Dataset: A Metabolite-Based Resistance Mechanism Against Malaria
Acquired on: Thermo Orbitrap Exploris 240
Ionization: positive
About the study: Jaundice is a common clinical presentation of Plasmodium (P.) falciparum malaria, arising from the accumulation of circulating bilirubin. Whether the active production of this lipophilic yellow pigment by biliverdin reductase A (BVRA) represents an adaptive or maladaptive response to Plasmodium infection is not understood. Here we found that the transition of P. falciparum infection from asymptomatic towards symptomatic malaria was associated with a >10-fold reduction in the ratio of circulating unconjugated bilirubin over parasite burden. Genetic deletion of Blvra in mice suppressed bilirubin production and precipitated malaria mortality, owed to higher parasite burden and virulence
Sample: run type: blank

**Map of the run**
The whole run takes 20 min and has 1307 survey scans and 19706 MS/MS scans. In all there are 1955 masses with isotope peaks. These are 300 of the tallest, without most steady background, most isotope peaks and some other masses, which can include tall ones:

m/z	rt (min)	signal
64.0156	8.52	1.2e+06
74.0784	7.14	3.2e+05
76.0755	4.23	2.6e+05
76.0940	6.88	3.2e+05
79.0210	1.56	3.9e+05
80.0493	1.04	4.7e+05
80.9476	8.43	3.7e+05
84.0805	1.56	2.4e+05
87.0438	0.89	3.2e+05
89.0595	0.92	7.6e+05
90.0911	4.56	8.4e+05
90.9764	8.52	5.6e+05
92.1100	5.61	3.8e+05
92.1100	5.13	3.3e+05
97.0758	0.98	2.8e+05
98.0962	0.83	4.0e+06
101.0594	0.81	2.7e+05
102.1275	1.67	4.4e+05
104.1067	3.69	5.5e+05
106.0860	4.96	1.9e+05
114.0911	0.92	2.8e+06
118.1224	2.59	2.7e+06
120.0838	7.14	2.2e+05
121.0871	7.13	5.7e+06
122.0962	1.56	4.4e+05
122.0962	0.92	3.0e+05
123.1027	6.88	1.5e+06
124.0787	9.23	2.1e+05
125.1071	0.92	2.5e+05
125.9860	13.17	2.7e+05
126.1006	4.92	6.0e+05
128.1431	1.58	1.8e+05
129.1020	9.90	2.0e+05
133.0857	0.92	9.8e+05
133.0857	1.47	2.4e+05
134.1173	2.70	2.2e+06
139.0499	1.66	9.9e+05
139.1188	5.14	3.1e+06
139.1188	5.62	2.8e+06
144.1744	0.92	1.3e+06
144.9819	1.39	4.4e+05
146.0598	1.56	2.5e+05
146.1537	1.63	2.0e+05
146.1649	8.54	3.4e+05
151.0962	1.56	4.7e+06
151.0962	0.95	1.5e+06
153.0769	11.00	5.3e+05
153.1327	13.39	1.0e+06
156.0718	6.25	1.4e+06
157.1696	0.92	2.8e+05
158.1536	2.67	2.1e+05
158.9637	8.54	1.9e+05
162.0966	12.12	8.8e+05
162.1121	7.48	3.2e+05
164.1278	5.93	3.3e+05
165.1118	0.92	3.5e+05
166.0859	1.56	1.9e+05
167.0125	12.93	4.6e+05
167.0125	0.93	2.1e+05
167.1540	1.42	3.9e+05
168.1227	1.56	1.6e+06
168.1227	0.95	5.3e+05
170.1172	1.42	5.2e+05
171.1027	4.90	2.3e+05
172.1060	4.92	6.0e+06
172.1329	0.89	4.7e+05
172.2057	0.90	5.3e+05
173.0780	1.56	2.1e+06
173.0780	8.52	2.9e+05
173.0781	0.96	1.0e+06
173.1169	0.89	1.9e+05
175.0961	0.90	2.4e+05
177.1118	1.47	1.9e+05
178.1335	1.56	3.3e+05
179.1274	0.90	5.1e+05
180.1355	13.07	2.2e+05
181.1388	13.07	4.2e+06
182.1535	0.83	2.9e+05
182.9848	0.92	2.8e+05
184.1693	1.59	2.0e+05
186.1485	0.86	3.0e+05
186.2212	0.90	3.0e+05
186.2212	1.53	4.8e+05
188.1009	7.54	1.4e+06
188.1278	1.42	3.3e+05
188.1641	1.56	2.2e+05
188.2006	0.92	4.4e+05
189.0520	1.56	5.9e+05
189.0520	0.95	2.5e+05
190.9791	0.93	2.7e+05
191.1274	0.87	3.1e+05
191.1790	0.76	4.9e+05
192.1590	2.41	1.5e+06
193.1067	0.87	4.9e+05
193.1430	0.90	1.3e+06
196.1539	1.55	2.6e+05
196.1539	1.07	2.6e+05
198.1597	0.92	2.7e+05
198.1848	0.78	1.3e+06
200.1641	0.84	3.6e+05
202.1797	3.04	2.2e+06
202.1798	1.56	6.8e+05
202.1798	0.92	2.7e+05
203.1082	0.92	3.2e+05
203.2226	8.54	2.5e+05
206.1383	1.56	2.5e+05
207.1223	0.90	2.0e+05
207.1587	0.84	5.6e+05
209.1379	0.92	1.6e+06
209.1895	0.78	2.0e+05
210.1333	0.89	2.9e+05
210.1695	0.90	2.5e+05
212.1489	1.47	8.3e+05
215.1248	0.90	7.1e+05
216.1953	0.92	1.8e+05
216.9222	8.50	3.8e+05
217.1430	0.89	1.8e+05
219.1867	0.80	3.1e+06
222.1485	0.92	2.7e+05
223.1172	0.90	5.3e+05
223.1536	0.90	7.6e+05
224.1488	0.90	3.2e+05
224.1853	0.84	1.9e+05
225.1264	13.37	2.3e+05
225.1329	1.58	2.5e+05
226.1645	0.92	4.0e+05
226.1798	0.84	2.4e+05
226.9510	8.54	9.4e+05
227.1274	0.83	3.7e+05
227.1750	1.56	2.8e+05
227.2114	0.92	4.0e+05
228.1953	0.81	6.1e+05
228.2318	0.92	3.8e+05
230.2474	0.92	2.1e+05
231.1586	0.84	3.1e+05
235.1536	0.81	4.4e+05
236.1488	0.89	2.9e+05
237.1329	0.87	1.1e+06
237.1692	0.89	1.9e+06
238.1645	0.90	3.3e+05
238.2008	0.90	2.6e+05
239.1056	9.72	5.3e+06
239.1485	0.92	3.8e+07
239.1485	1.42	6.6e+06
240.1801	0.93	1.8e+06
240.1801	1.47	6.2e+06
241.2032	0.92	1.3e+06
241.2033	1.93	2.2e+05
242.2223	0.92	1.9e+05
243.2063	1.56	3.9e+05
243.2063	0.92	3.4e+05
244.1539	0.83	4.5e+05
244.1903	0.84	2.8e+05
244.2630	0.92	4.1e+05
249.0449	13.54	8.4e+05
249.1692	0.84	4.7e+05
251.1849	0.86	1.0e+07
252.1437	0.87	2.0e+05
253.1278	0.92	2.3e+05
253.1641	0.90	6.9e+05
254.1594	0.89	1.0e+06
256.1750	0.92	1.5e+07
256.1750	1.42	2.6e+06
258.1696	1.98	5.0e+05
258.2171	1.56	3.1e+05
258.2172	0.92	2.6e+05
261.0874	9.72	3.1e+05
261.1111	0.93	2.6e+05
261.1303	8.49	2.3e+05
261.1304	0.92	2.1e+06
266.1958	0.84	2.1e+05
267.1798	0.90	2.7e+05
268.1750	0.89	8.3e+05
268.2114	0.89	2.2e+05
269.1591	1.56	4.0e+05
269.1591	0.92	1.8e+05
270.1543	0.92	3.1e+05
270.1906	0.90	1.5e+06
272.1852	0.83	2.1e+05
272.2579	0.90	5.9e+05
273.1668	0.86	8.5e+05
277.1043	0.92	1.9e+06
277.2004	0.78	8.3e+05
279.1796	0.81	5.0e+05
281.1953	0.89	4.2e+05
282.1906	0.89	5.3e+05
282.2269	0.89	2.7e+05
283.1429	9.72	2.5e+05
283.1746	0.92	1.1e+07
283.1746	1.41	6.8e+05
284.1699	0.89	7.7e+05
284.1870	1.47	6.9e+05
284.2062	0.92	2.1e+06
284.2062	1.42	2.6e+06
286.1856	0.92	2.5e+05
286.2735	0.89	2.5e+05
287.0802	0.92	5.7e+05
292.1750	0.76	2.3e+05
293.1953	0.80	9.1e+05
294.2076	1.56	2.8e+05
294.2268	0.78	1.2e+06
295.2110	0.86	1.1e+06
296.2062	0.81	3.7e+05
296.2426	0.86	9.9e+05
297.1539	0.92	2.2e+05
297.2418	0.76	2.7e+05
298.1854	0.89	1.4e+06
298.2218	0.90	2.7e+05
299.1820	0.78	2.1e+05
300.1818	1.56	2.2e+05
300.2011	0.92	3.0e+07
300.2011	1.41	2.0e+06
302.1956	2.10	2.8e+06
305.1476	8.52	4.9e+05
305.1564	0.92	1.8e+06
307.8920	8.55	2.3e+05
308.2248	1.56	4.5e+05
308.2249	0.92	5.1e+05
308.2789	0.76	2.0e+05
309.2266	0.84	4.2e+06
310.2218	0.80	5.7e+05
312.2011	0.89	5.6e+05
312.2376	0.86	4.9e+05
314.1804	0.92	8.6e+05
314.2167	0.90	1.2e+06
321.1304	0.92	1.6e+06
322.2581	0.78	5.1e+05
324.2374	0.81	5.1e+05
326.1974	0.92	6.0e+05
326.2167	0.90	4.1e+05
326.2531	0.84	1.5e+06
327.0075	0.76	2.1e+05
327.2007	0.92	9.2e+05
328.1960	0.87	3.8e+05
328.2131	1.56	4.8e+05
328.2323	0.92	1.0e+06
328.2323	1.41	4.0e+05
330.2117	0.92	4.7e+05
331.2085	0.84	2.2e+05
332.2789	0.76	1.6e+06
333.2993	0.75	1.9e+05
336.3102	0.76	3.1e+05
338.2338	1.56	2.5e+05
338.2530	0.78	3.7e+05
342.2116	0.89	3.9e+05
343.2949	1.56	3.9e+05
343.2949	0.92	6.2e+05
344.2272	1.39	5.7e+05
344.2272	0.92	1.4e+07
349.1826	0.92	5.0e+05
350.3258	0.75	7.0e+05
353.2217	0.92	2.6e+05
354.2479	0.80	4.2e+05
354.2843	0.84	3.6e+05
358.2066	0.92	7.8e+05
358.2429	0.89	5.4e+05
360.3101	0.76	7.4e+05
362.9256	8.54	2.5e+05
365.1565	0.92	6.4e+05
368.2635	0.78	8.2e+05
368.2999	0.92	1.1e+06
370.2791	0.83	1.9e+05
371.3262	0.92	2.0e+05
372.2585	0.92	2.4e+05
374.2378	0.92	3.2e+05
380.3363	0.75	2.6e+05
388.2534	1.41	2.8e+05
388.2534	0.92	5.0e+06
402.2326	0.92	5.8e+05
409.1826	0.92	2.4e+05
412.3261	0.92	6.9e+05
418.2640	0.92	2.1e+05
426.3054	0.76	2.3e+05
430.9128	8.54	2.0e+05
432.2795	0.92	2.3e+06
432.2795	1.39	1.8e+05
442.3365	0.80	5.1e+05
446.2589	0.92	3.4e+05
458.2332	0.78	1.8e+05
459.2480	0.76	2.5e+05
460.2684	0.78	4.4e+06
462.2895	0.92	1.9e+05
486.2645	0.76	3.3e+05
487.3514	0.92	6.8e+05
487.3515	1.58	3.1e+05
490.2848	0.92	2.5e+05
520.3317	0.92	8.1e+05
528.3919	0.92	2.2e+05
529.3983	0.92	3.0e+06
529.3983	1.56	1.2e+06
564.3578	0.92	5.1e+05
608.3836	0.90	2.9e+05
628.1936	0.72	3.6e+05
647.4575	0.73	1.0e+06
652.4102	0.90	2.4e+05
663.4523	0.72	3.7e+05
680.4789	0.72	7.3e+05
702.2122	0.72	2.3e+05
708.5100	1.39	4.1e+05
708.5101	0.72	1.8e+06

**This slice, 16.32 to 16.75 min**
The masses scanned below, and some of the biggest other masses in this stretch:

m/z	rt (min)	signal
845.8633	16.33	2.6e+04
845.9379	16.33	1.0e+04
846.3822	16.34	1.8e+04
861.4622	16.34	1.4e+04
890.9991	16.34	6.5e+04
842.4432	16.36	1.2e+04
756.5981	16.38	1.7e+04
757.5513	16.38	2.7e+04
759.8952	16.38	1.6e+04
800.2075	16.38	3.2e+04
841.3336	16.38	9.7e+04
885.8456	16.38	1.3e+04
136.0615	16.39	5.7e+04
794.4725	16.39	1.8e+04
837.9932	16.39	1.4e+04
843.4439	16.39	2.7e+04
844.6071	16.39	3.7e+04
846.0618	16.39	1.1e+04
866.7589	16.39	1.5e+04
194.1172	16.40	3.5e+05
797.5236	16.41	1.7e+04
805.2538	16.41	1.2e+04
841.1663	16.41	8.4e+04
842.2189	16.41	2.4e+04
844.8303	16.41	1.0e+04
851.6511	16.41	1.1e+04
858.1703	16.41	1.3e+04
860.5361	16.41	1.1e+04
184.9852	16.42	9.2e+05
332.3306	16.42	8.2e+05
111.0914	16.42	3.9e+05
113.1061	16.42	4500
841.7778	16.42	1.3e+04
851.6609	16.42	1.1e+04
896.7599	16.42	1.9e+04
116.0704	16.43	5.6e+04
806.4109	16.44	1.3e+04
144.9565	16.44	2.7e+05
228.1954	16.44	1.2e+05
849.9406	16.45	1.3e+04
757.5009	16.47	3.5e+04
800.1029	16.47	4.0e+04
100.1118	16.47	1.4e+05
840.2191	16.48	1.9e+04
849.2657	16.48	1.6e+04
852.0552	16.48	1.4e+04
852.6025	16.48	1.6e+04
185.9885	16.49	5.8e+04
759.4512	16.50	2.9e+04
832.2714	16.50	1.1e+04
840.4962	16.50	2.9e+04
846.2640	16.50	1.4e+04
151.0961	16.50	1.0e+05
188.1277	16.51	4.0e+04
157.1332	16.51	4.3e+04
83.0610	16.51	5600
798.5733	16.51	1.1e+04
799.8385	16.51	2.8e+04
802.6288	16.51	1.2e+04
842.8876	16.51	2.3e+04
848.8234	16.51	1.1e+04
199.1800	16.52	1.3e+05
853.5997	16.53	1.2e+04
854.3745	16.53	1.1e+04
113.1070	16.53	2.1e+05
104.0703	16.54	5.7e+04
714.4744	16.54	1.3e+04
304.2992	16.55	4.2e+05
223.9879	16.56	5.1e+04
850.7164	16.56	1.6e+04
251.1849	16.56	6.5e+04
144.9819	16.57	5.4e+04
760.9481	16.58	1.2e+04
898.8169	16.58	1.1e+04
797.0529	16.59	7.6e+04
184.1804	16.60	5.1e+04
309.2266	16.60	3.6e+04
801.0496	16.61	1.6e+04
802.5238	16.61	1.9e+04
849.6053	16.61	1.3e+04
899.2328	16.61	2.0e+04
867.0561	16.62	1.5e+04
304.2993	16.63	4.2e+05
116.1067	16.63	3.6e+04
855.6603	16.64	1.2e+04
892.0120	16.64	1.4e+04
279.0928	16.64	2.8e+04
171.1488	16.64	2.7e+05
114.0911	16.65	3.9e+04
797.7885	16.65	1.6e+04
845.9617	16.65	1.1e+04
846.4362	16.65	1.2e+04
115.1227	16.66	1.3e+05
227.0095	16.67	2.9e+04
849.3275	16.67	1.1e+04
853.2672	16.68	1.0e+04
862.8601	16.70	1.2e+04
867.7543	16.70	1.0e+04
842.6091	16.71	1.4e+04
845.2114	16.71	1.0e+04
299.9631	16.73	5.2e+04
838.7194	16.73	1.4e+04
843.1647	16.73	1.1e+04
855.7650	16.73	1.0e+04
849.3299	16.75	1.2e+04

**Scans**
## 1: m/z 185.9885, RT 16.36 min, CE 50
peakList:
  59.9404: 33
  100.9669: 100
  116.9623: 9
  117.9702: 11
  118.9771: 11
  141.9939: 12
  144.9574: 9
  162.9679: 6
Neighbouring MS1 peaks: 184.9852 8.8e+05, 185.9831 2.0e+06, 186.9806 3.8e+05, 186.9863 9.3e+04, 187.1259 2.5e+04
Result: Likely inorganic or metal-containing ion. Confidence 0.80. The spectrum may be mixed.

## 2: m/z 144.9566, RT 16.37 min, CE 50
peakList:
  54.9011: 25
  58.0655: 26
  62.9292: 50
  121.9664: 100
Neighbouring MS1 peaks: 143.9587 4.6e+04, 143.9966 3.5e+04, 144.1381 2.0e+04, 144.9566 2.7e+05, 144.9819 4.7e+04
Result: Likely inorganic or metal-containing ion. Confidence 0.80.

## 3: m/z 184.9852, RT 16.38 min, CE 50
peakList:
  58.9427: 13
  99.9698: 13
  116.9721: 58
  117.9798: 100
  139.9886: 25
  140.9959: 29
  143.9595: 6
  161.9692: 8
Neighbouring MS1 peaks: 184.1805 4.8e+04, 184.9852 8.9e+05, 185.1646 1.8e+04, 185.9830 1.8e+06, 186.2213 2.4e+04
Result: Likely inorganic or metal-containing ion. Confidence 0.80.

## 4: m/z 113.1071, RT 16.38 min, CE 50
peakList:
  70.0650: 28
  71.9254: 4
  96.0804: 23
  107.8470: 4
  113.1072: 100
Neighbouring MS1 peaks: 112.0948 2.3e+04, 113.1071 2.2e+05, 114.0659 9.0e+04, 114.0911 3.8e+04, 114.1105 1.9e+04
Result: Ion C6H13N2+, likely [M+H]+ of C6H12N2; structure open. Confidence 0.88.
Assigned peaks: 70.0650: C4H8N+; 96.0804: C6H10N+; 113.1072: C6H13N2+ (precursor)

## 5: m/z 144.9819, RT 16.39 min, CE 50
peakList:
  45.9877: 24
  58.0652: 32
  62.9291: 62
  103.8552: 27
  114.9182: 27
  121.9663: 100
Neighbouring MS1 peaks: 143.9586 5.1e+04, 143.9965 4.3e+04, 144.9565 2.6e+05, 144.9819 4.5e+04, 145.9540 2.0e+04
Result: Likely inorganic or metal-containing ion. A better scan would help confirm this. Confidence 0.78. The spectrum may be mixed.

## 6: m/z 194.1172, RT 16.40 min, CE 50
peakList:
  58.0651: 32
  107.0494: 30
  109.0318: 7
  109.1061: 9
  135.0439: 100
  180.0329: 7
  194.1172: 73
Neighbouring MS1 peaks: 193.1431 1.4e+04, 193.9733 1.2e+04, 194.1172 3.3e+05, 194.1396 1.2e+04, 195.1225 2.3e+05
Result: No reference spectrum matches. No confident formula. Losses from the precursor: C3H9N to 135.0439.

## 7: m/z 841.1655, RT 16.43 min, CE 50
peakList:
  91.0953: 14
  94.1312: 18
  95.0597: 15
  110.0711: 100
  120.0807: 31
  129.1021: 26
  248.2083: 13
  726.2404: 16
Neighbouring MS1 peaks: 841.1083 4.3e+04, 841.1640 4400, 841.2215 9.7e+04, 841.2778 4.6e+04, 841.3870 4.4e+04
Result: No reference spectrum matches. No confident formula. The spectrum may be mixed.

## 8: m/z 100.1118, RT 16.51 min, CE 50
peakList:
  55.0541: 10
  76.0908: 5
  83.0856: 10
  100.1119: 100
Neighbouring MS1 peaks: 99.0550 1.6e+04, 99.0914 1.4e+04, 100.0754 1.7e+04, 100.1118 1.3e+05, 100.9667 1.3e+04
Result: The ion is C6H14N+. Confidence 1.00.
Assigned peaks: 55.0541: C4H7+; 83.0856: C6H11+; 100.1119: C6H14N+ (precursor)

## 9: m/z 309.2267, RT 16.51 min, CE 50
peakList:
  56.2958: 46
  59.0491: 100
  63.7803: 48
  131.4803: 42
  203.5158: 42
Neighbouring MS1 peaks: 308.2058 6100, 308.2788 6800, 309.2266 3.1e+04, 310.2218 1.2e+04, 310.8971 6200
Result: Best ion formula, uncertain: C15H33O6+. A better scan would help confirm this. Some main peaks are unassigned, so the spectrum may be mixed.

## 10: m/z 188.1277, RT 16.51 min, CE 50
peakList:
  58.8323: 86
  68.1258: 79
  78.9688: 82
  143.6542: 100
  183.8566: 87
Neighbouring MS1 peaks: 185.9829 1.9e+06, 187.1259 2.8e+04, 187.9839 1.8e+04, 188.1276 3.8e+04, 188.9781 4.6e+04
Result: Best ion formula, uncertain: C9H18NO3+. Another ion of the same compound would help confirm this. Some main peaks are unassigned, so the spectrum may be mixed. The spectrum may be mixed.

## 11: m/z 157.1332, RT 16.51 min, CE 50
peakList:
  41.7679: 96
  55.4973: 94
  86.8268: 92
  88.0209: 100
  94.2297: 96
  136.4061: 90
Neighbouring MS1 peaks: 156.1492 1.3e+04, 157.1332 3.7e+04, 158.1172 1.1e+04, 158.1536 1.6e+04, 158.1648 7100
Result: The ion is C8H17N2O+. Another ion of the same compound would help confirm this. Some main peaks are unassigned, so the spectrum may be mixed.

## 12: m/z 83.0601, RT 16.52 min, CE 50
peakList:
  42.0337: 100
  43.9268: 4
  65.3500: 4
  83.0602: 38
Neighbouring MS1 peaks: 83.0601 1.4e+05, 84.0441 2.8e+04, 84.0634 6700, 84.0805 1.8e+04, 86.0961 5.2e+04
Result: The ion is C4H7N2+. A better scan would help confirm this. Confidence 0.98.
Assigned peaks: 42.0337: C2H4N+; 83.0602: C4H7N2+ (precursor)

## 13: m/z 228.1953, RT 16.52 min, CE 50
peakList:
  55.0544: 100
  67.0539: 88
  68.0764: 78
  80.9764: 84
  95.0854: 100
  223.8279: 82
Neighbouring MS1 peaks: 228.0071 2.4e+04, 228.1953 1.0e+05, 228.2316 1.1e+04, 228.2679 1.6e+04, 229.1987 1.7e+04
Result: The ion is C13H26NO2+. Confidence 0.91.
Assigned peaks: 55.0544: C4H7+; 67.0539: C5H7+; 95.0854: C7H11+

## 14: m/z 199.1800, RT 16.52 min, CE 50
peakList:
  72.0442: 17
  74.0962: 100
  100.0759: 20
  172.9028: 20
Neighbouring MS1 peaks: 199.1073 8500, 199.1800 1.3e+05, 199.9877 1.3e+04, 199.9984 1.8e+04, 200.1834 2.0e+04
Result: Ion C11H23N2O+, likely [M+H]+ of C11H22N2O; structure open. Confidence 0.94.
Assigned peaks: 72.0442: C3H6NO+; 74.0962: C4H12N+; 100.0759: C5H10NO+
Ranked candidates for C11H22N2O [M+H]+: 3-cyclohexyl-1,1-diethylurea, CCN(CC)C(=O)NC1CCCCC1: 20%; none of these: 80%

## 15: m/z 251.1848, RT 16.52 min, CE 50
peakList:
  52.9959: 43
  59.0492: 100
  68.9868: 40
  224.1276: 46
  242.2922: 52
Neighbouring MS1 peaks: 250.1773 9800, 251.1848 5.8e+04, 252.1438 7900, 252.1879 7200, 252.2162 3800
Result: Best ion formula, uncertain: C12H27O5+. Some main peaks are unassigned, so the spectrum may be mixed.

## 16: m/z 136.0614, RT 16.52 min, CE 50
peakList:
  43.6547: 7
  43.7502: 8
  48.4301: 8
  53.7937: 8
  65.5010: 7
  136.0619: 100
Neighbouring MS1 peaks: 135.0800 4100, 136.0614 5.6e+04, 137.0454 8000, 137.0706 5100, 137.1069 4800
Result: Best ion formula, uncertain: C5H6N5+. Possibly formed in the source.

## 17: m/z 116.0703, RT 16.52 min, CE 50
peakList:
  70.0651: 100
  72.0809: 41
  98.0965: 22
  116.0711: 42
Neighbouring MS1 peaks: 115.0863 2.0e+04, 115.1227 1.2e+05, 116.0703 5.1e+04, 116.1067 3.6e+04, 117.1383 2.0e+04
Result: [M+H]+ of C5H9NO2: Proline, O=C(O)C1CCCN1. Confidence 0.95.
Assigned peaks: 70.0651: C4H8N+ pyrrolinium (proline/pyrrolidine immonium); 72.0809: C4H10N+; 116.0711: C5H10NO2+ (precursor)
Ranked candidates for C5H9NO2 [M+H]+: Proline, O=C(O)C1CCCN1: 95%; none of these: 5%

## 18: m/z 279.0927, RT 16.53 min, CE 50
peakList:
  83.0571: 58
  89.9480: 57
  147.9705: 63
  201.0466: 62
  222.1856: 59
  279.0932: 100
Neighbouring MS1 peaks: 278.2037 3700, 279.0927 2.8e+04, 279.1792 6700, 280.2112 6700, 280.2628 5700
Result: Best ion formula, uncertain: C18H16OP+. Some main peaks are unassigned, so the spectrum may be mixed.

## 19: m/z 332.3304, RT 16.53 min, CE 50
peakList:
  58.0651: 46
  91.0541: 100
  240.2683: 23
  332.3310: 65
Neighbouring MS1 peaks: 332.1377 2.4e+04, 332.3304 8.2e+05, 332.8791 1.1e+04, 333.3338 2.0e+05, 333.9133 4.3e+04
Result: The ion is C23H42N+. Confidence 1.00. Likely class: Benzene and substituted derivatives.
Assigned peaks: 58.0651: C3H8N+; 91.0541: C7H7+; 240.2683: C16H34N+; 332.3310: C23H42N+ (precursor)

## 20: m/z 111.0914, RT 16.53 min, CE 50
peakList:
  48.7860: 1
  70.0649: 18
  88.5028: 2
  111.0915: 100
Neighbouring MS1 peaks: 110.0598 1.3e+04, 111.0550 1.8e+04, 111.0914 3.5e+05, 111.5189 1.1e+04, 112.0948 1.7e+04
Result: The ion is C6H11N2+. A better scan would help confirm this. Confidence 0.97.
Assigned peaks: 70.0649: C4H8N+; 111.0915: C6H11N2+ (precursor)

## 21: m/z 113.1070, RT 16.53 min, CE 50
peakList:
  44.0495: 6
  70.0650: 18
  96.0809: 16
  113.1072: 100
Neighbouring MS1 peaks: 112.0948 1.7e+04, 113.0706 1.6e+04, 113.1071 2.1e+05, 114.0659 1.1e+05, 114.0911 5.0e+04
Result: The ion is C6H13N2+. Confidence 1.00.
Assigned peaks: 44.0495: C2H6N+; 70.0650: C4H8N+; 96.0809: C6H10N+; 113.1072: C6H13N2+ (precursor)
Ranked candidates for C6H12N2 [M+H]+: 2,4,5-trimethyl-2,3-dihydro-1H-imidazole, CC1=C(C)NC(C)N1: 6%; 5,6-dimethyl-1,2,3,6-tetrahydropyrazine, CC1=NCCNC1C: 6%; 1,2,3,6,7,8-hexahydro-1,4-diazocine, C1=NCCNCCC1: 6%; 1-[(2R)-pyrrolidin-2-yl]ethanimine, CC(=N)C1CCCN1: 3%; none of these: 79%

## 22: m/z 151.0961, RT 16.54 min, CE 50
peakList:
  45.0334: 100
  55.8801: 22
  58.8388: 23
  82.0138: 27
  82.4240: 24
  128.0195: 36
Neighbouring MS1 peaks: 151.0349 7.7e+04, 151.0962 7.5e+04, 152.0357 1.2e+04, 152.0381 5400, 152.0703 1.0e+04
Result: Ion C6H15O4+, likely [M+H]+ of C6H14O4; structure open. Some main peaks are unassigned, so the spectrum may be mixed. The spectrum may be mixed.

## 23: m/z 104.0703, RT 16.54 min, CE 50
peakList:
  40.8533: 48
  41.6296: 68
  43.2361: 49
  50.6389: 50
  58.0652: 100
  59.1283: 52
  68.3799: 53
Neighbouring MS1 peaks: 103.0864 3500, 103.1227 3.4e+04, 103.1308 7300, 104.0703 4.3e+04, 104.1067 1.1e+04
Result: The ion is C4H10NO2+. A better scan would help confirm this. Some main peaks are unassigned, so the spectrum may be mixed.

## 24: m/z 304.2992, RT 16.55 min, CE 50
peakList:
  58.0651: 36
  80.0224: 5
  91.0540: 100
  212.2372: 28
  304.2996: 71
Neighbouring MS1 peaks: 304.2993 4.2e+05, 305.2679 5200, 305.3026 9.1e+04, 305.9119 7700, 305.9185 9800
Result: [M]+ of C21H38N: Benzododecinium, CCCCCCCCCCCC[N+](C)(C)Cc1ccccc1, or an isomer much like it. Confidence 0.97.
Assigned peaks: 58.0651: C3H8N+; 91.0540: C7H7+; 212.2372: C14H30N+; 304.2996: C21H38N+ (precursor)

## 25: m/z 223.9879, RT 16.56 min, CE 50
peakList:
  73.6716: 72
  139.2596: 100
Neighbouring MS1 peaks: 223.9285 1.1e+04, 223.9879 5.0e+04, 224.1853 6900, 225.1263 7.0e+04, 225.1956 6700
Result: Likely inorganic or metal-containing ion. A better scan would help confirm this. Confidence 0.75.

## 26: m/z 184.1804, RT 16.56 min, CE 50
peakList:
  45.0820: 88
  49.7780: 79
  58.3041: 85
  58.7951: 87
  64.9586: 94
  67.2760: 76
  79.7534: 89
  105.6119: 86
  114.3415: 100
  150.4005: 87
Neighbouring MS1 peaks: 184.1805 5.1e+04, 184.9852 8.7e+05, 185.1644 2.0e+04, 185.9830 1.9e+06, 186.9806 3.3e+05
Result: Best ion formula, uncertain: C10H22N3+. A better scan would help confirm this. Some main peaks are unassigned, so the spectrum may be mixed.

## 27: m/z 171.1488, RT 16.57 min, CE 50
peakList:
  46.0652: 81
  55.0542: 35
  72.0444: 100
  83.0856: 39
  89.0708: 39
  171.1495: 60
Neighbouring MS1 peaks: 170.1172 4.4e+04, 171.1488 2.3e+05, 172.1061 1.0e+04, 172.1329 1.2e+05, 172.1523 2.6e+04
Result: [M+H]+ of C9H18N2O: 3-Cyclohexyl-1,1-dimethylurea, CN(C)C(=O)NC1CCCCC1. Confidence 0.92.
Assigned peaks: 46.0652: C2H8N+; 55.0542: C4H7+; 72.0444: C3H6NO+; 83.0856: C6H11+ from *C1CCCCC1; 89.0708: C3H9N2O+; 171.1495: C9H19N2O+ (precursor)
Ranked candidates for C9H18N2O [M+H]+: 3-Cyclohexyl-1,1-dimethylurea, CN(C)C(=O)NC1CCCCC1: 92%; none of these: 8%

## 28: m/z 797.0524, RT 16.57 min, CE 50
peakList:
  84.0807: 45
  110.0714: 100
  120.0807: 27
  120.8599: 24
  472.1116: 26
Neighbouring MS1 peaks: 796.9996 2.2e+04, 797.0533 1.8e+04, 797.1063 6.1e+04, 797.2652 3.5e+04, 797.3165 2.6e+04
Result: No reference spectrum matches. No confident formula. The spectrum may be mixed.

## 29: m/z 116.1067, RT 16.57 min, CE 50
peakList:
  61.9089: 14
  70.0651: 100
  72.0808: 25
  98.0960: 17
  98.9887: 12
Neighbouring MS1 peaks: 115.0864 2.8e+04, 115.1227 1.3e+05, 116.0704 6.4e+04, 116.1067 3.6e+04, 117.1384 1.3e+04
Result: The ion is C6H14NO+. Confidence 1.00.
Assigned peaks: 70.0651: C4H8N+; 72.0808: C4H10N+; 98.0960: C6H12N+

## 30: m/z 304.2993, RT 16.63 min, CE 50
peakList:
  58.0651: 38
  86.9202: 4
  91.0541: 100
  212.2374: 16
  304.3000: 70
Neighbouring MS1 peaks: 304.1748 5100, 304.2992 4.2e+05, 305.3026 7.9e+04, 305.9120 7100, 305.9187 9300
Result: [M]+ of C21H38N: Benzododecinium, CCCCCCCCCCCC[N+](C)(C)Cc1ccccc1, or an isomer much like it. Confidence 0.97.
Assigned peaks: 58.0651: C3H8N+; 91.0541: C7H7+; 212.2374: C14H30N+; 304.3000: C21H38N+ (precursor)

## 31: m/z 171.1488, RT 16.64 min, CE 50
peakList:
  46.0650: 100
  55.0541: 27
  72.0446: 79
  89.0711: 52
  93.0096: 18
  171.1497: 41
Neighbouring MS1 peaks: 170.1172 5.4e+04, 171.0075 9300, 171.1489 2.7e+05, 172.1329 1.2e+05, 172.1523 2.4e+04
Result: Ion C9H19N2O+, likely [M+H]+ of C9H18N2O; structure open. Confidence 0.99.
Assigned peaks: 46.0650: C2H8N+; 55.0541: C4H7+; 72.0446: C3H6NO+; 89.0711: C3H9N2O+; 171.1497: C9H19N2O+ (precursor)
Ranked candidates for C9H18N2O [M+H]+: 3-Cyclohexyl-1,1-dimethylurea, CN(C)C(=O)NC1CCCCC1: 31%; none of these: 69%

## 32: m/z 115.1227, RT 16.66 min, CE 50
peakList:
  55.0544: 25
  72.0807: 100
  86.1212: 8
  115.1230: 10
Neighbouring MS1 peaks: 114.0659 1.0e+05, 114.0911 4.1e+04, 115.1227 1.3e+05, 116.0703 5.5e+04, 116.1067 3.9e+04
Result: The ion is C6H15N2+. Confidence 1.00.
Assigned peaks: 55.0544: C4H7+; 72.0807: C4H10N+; 115.1230: C6H15N2+ (precursor)

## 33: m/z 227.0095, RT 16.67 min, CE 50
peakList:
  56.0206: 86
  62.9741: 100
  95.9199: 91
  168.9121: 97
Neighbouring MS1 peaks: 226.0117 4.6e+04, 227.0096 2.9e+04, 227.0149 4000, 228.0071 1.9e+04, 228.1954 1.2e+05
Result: Likely inorganic or metal-containing ion. Confidence 0.65.

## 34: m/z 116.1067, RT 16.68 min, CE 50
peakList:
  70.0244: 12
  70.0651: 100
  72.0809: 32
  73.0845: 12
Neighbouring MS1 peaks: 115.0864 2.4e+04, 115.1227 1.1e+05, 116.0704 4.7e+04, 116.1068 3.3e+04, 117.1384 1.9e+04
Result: The ion is C6H14NO+. Confidence 1.00.
Assigned peaks: 70.0651: C4H8N+; 72.0809: C4H10N+

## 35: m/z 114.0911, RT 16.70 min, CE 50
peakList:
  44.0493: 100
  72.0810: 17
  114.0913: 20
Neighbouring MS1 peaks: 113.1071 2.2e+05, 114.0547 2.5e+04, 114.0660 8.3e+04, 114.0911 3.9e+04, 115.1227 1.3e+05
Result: The ion is C6H12NO+. Confidence 0.96.
Assigned peaks: 44.0493: C2H6N+; 72.0810: C4H10N+; 114.0913: C6H12NO+ (precursor)

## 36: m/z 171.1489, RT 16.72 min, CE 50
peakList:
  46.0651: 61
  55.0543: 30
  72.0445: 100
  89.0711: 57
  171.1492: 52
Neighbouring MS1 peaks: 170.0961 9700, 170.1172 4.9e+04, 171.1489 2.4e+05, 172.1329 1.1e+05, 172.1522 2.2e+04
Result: [M+H]+ of C9H18N2O: 3-Cyclohexyl-1,1-dimethylurea, CN(C)C(=O)NC1CCCCC1. Confidence 0.92.
Assigned peaks: 46.0651: C2H8N+; 55.0543: C4H7+; 72.0445: C3H6NO+; 89.0711: C3H9N2O+; 171.1492: C9H19N2O+ (precursor)
Ranked candidates for C9H18N2O [M+H]+: 3-Cyclohexyl-1,1-dimethylurea, CN(C)C(=O)NC1CCCCC1: 92%; none of these: 8%

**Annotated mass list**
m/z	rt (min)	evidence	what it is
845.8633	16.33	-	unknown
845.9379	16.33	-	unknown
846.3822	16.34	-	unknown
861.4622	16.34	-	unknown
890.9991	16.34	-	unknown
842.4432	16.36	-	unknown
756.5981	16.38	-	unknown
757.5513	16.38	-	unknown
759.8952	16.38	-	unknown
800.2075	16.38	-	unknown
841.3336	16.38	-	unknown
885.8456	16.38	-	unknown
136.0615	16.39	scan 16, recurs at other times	tentatively C5H6N5+ (perhaps background, or a peak's tail)
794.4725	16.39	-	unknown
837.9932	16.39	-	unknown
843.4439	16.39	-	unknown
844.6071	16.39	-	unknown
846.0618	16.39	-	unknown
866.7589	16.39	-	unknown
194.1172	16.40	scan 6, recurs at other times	unknown (perhaps background, or a peak's tail)
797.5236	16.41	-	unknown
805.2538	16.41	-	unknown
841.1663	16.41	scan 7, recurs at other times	unknown (perhaps background, or a peak's tail)
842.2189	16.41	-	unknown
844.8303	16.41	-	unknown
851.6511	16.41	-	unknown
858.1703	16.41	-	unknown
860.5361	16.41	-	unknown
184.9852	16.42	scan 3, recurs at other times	probably an inorganic or metal-containing ion (perhaps background, or a peak's tail)
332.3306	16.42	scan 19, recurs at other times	C23H42N+ (perhaps background, or a peak's tail)
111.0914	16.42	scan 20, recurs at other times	probably C6H11N2+ (perhaps background, or a peak's tail)
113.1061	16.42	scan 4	probably C6H12N2 [M+H]+
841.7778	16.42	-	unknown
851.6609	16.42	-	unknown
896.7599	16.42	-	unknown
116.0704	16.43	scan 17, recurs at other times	Proline, C5H9NO2 [M+H]+ (perhaps background, or a peak's tail)
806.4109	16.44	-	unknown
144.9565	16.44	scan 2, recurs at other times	probably an inorganic or metal-containing ion (perhaps background, or a peak's tail)
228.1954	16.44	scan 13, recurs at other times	C13H26NO2+ (perhaps background, or a peak's tail)
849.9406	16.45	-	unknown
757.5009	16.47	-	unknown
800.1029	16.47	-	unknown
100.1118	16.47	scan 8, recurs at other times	C6H14N+ (perhaps background, or a peak's tail)
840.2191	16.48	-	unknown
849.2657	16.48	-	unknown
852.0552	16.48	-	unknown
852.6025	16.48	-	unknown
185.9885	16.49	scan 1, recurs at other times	probably an inorganic or metal-containing ion (perhaps background, or a peak's tail)
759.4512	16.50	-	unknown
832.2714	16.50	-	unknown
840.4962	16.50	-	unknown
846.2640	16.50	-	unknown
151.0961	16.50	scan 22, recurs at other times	probably C6H14O4 [M+H]+ (the spectrum may be mixed) (perhaps background, or a peak's tail)
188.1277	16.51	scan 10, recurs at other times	tentatively C9H18NO3+ (the spectrum may be mixed) (perhaps background, or a peak's tail)
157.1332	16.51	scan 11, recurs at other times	probably C8H17N2O+ (the spectrum may be mixed) (perhaps background, or a peak's tail)
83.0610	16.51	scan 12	probably C4H7N2+
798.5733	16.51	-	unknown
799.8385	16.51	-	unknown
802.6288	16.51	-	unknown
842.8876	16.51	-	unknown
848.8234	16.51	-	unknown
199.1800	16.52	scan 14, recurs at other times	probably C11H22N2O [M+H]+ (perhaps background, or a peak's tail)
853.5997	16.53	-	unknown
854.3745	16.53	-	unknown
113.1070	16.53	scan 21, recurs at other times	C6H13N2+ (perhaps background, or a peak's tail)
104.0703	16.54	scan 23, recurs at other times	probably C4H10NO2+ (the spectrum may be mixed) (perhaps background, or a peak's tail)
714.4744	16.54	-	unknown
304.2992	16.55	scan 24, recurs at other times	Benzododecinium or an isomer, C21H38N [M]+, usually a lab contaminant (perhaps background, or a peak's tail)
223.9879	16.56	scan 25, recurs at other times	probably an inorganic or metal-containing ion (perhaps background, or a peak's tail)
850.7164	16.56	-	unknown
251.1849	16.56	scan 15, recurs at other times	tentatively C12H27O5+ (the spectrum may be mixed) (perhaps background, or a peak's tail)
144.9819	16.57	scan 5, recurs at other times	probably an inorganic or metal-containing ion (perhaps background, or a peak's tail)
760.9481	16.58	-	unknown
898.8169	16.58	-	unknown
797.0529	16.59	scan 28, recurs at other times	unknown (perhaps background, or a peak's tail)
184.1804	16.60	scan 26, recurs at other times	tentatively C10H22N3+ (the spectrum may be mixed) (perhaps background, or a peak's tail)
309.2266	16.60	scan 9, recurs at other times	tentatively C15H33O6+ (the spectrum may be mixed) (perhaps background, or a peak's tail)
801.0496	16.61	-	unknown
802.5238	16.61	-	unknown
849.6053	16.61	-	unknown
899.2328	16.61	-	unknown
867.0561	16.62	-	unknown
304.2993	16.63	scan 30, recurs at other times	Benzododecinium or an isomer, C21H38N [M]+, usually a lab contaminant (perhaps background, or a peak's tail)
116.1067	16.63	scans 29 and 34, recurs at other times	C6H14NO+ (perhaps background, or a peak's tail)
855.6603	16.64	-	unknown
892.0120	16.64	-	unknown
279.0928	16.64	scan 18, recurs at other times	tentatively C18H16OP+ (the spectrum may be mixed) (perhaps background, or a peak's tail)
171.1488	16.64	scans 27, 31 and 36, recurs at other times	3-Cyclohexyl-1,1-dimethylurea, C9H18N2O [M+H]+ (perhaps background, or a peak's tail)
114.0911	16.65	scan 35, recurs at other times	C6H12NO+ (perhaps background, or a peak's tail)
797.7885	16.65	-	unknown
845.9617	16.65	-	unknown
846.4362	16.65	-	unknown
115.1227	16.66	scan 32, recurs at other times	C6H15N2+ (perhaps background, or a peak's tail)
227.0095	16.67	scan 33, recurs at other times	probably an inorganic or metal-containing ion (perhaps background, or a peak's tail)
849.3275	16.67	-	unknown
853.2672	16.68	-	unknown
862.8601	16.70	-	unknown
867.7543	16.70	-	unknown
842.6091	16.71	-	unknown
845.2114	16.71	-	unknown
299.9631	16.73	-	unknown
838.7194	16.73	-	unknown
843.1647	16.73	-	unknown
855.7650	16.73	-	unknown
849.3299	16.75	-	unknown